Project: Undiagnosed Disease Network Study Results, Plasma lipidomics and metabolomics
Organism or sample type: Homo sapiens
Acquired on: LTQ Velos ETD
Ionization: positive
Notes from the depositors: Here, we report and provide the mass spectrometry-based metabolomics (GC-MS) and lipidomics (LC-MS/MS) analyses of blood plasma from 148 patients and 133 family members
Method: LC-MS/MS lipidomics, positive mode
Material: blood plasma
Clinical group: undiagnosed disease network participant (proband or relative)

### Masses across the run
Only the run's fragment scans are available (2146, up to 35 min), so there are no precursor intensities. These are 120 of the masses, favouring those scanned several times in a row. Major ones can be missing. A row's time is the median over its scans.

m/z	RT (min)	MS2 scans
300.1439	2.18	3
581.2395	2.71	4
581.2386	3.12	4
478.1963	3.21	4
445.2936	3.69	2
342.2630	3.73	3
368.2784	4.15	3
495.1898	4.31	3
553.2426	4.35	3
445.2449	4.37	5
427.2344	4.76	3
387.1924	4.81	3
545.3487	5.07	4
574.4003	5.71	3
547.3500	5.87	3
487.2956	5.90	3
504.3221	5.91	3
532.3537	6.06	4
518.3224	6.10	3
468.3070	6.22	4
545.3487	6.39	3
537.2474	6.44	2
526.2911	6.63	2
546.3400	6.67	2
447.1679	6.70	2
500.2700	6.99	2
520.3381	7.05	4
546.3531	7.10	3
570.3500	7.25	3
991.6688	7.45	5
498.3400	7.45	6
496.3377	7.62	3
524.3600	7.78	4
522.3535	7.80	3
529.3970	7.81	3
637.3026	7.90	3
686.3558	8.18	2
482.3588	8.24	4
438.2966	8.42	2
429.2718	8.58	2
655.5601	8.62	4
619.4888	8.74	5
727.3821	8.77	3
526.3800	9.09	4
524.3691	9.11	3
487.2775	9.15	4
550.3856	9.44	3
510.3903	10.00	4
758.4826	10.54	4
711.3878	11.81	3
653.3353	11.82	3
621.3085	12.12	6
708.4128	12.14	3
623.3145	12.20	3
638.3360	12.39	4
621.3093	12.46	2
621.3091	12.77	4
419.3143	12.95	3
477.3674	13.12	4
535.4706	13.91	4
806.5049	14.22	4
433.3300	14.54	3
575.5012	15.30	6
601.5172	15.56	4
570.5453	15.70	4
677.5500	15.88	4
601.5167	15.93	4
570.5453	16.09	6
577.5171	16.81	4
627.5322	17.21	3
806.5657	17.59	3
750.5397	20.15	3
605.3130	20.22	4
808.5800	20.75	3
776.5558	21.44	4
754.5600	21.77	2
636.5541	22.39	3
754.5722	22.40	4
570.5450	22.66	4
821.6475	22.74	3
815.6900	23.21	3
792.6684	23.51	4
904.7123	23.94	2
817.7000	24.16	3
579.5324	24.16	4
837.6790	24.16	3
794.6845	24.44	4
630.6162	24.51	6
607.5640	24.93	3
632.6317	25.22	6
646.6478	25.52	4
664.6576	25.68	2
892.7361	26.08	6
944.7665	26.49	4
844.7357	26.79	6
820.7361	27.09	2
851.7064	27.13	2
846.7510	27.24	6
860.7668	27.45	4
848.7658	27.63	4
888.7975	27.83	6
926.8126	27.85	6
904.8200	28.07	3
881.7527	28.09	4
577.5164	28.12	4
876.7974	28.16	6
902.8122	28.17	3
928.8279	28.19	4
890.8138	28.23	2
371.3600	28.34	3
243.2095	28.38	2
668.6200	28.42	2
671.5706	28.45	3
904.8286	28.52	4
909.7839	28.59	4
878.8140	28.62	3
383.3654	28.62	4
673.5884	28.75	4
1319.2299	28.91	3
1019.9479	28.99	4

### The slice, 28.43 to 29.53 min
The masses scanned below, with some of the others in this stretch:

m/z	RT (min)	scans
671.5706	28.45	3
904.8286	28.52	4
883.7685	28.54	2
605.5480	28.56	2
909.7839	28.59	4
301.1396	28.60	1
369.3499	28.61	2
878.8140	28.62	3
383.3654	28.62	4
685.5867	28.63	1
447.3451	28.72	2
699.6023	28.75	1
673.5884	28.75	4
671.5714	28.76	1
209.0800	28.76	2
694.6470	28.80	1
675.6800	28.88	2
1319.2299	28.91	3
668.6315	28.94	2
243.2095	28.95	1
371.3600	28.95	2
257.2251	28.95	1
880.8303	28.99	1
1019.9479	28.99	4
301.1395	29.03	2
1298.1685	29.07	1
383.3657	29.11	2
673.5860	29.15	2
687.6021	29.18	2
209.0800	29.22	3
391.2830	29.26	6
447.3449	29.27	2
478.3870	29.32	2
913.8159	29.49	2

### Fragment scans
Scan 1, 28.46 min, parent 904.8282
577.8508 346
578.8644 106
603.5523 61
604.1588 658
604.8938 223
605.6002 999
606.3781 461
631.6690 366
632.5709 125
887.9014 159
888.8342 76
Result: Tentative composition C57H110NO6+. Some main peaks are unassigned, so the spectrum may be mixed.

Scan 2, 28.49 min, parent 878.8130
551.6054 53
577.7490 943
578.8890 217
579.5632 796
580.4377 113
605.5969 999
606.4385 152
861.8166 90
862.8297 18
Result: Tentative composition C55H108NO6+. A better scan would help confirm this.

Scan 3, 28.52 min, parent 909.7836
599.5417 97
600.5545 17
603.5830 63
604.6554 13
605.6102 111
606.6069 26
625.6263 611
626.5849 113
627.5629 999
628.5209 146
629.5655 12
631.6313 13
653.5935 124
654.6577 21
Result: Tentative composition C57H106NaO6+. Another ion of the same compound would help confirm this.

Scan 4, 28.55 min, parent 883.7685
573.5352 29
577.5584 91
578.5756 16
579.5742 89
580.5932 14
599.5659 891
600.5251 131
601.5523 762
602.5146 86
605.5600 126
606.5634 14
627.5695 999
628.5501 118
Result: C55H104NaO6+; most likely C55H104O6 as [M+Na]+. No structure assigned. A better scan would help confirm this.

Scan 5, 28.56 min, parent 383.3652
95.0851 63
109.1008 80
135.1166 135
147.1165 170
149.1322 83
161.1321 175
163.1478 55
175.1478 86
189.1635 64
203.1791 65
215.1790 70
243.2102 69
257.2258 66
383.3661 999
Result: Fragments: 161.1321 C12H17+, 147.1165 C11H15+. The ion is C28H47+.

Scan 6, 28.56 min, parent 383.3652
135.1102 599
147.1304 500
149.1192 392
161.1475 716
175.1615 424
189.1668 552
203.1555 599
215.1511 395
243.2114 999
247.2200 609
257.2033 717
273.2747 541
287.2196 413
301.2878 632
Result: The ion is C28H47+. A better scan would help confirm this. Some main peaks are unassigned, so the spectrum may be mixed.

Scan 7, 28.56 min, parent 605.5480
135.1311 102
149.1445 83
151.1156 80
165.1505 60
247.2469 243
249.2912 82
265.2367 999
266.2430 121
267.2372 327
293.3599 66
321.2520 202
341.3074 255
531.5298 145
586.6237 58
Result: The ion is C39H73O4+. A better scan would help confirm this.

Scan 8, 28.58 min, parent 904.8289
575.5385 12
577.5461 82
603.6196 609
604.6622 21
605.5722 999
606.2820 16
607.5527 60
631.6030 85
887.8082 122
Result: Tentative composition C57H110NO6+.

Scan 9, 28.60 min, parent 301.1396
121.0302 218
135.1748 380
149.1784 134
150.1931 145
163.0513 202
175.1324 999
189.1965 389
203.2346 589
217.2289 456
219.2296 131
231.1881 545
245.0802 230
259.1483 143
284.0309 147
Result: C16H22NaO4+; most likely C16H22O4 as [M+Na]+. No structure assigned.

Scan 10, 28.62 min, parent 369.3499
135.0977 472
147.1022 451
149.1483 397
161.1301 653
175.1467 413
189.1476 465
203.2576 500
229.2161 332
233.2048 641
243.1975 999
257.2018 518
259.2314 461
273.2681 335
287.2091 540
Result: The ion is C27H45+. A better scan would help confirm this. Some main peaks are unassigned, so the spectrum may be mixed.

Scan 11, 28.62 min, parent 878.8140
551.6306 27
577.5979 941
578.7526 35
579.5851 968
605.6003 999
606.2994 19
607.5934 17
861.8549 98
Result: Comes out with scan 4, and together they fit one molecule, C55H104O6, as [M+Na]+ there and [M+NH4]+ here. The ion is then C55H108NO6+.

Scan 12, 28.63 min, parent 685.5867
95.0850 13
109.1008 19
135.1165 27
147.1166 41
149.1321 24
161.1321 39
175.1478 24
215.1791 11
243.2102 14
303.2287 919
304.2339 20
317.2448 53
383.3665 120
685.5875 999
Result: [M+Na]+ of C46H78O2; a weak lead is SE 28:1/18:2, CCCCCC=CCC=CCCCCCCCC(=O)OC1CCC2(C)C(=CCC3C2CCC2(C)C(C(C)CCC(C)C(C)C)CCC32)C1 or something close to it.

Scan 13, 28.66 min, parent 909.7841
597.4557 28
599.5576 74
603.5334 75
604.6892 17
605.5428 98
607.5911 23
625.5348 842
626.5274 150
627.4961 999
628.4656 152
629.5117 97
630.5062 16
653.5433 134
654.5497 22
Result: C57H106NaO6+; most likely C57H106O6 as [M+Na]+. No structure assigned. A better scan would help confirm this.

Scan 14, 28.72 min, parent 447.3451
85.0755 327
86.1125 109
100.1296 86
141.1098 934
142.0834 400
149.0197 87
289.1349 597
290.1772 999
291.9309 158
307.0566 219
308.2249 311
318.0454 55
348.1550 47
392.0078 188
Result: Tentative composition C28H47O4+. Some main peaks are unassigned, so the spectrum may be mixed.

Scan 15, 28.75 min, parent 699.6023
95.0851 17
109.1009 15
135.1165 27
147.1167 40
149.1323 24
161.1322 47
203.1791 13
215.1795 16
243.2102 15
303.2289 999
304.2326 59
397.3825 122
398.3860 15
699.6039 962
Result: Peaks explained: 397.3825 C29H49+, 303.2289 C18H32NaO2+, 161.1322 C12H17+, 147.1167 C11H15+. Likely SE 29:1/18:2, CCCCCC=CCC=CCCCCCCCC(=O)OC1CCC2(C)C(=CCC3C2CCC2(C)C(C(C)CCC(CC)C(C)C)CCC32)C1 or a close isomer (C47H80O2, [M+Na]+). Class: Steroids and steroid derivatives.

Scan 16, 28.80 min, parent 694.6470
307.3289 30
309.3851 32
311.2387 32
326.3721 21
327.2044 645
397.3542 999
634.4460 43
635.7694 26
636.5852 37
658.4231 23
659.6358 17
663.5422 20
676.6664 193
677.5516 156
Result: Comes out with scan 15, and together they fit one molecule, C47H80O2, as [M+Na]+ there and [M+NH4]+ here. So this ion is probably C47H84NO2+.

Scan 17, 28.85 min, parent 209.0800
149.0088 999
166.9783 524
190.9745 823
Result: Tentative composition C11H13O4+. Some main peaks are unassigned, so the spectrum may be mixed.

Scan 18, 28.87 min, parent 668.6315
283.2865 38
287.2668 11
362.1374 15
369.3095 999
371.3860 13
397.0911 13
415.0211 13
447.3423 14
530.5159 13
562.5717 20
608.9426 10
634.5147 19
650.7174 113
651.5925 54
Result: The ion is C45H82NO2+. A better scan would help confirm this. Some main peaks are unassigned, so the spectrum may be mixed.

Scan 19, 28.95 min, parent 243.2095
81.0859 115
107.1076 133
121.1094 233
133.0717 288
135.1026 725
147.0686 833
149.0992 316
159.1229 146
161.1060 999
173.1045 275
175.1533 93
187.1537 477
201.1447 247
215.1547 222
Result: The ion is C18H27+. A better scan would help confirm this. Some main peaks are unassigned, so the spectrum may be mixed.

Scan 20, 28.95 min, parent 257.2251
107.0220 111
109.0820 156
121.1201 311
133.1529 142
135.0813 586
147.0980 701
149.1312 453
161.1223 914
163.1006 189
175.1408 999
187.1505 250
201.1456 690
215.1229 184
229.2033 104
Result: The ion is C19H29+. A better scan would help confirm this. Some main peaks are unassigned, so the spectrum may be mixed.

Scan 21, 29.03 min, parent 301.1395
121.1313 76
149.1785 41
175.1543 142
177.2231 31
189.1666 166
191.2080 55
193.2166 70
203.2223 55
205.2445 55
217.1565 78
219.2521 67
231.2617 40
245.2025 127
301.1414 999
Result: Tentative composition C16H22NaO4+. A better scan would help confirm this.

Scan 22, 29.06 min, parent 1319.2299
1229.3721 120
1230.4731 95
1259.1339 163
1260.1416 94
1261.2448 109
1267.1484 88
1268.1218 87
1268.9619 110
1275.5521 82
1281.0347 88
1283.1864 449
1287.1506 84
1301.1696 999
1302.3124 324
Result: Tentative composition C90H160NO4+. Another ion of the same compound would help confirm this.

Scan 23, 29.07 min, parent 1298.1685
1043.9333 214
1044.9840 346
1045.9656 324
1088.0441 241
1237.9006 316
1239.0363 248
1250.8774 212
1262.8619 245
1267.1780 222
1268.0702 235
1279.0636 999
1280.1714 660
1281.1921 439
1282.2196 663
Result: Tentative composition C90H153O4+. Another ion of the same compound would help confirm this.

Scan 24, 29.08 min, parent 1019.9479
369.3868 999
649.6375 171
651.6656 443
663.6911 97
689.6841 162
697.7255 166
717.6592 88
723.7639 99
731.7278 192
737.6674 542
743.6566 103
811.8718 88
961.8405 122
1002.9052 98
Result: Tentative composition C72H123O2+. A better scan would help confirm this. Some main peaks are unassigned, so the spectrum may be mixed.

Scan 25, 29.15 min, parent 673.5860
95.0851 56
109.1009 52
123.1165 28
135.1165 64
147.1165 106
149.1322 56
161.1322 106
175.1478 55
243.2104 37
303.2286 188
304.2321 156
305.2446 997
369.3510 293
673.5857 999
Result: Assigned product ions: 369.3510 C27H45+, 305.2446 C18H34NaO2+, 303.2286 C18H32NaO2+, 161.1322 C12H17+. Tentatively the lipid CE 18:1 (C45H78O2, [M+Na]+).

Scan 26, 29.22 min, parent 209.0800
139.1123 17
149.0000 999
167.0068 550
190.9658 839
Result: Tentative composition C11H13O4+. Some main peaks are unassigned, so the spectrum may be mixed.

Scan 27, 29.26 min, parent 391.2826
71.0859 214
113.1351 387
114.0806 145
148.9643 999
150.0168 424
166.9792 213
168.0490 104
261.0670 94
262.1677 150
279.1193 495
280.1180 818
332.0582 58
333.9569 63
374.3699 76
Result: Tentative composition C24H39O4+. Some main peaks are unassigned, so the spectrum may be mixed.

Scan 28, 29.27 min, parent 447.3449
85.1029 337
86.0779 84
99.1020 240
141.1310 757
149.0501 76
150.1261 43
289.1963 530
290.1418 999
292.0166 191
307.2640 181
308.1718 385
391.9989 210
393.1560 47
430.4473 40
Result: Tentative composition C28H47O4+. Some main peaks are unassigned, so the spectrum may be mixed.

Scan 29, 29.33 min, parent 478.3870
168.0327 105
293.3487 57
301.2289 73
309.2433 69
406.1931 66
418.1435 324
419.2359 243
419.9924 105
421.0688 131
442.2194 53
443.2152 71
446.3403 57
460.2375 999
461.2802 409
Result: Tentative composition C29H52NO4+. Some main peaks are unassigned, so the spectrum may be mixed.

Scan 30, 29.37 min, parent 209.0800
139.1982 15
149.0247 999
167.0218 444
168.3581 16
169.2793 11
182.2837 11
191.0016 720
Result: The ion is C11H13O4+. A better scan would help confirm this. Some main peaks are unassigned, so the spectrum may be mixed.

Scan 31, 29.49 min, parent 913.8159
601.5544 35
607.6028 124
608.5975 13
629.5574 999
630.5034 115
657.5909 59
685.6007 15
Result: The ion is C57H110NaO6+. A better scan would help confirm this.

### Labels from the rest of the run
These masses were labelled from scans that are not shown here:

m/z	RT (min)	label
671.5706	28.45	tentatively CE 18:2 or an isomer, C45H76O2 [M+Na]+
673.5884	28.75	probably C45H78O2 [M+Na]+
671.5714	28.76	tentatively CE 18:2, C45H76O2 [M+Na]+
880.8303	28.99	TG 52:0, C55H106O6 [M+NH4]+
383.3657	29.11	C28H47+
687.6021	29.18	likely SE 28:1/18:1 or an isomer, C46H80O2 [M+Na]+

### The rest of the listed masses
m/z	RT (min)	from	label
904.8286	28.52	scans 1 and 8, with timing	probably [M+NH4]+ of the molecule that gives 909.7839 (C57H106O6)
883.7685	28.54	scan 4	probably C55H104O6 [M+Na]+
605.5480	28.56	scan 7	probably C39H73O4+
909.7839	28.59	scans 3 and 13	probably C57H106O6 [M+Na]+
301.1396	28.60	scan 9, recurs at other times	probably C16H22O4 [M+Na]+ (perhaps background, or a peak's tail)
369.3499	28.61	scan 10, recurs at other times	probably C27H45+ (the spectrum may be mixed) (perhaps background, or a peak's tail)
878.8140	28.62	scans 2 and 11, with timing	probably [M+NH4]+ of the molecule that gives 883.7685 (C55H104O6)
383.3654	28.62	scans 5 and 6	C28H47+
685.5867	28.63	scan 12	tentatively SE 28:1/18:2 or an isomer, C46H78O2 [M+Na]+
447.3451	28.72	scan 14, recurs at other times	tentatively C28H47O4+ (the spectrum may be mixed) (perhaps background, or a peak's tail)
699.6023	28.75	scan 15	likely SE 29:1/18:2 or an isomer, C47H80O2 [M+Na]+
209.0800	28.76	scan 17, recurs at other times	tentatively C11H13O4+ (the spectrum may be mixed) (perhaps background, or a peak's tail)
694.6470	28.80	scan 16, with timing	probably [M+NH4]+ of the molecule that gives 699.6023 (likely SE 29:1/18:2 or an isomer)
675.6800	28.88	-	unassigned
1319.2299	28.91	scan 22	tentatively C90H160NO4+
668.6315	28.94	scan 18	probably C45H82NO2+ (the spectrum may be mixed)
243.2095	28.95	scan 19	probably C18H27+ (the spectrum may be mixed)
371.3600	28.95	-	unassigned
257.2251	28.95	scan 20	probably C19H29+ (the spectrum may be mixed)
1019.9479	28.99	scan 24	tentatively C72H123O2+ (the spectrum may be mixed)
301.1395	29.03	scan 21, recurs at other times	tentatively C16H22NaO4+ (perhaps background, or a peak's tail)
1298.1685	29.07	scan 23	tentatively C90H153O4+
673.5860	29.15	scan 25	tentatively CE 18:1, C45H78O2 [M+Na]+
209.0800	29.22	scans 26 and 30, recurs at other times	tentatively C11H13O4+ (the spectrum may be mixed) (perhaps background, or a peak's tail)
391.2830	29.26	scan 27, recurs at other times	tentatively C24H39O4+ (the spectrum may be mixed) (perhaps background, or a peak's tail)
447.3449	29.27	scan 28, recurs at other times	tentatively C28H47O4+ (the spectrum may be mixed) (perhaps background, or a peak's tail)
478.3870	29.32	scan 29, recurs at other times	tentatively C29H52NO4+ (the spectrum may be mixed) (perhaps background, or a peak's tail)
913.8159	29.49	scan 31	probably C57H110NaO6+

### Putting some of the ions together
- At 28.54 min, 2 masses probably come from one molecule, C55H104O6: 883.7685 [M+Na]+ and 878.8140 [M+NH4]+.
- At 28.59 min, 2 masses probably come from one molecule, C57H106O6: 909.7839 [M+Na]+ and 904.8286 [M+NH4]+.
- At 28.75 min, 2 masses probably come from one molecule, likely SE 29:1/18:2 or an isomer (C47H80O2): 699.6023 [M+Na]+ and 694.6470 [M+NH4]+.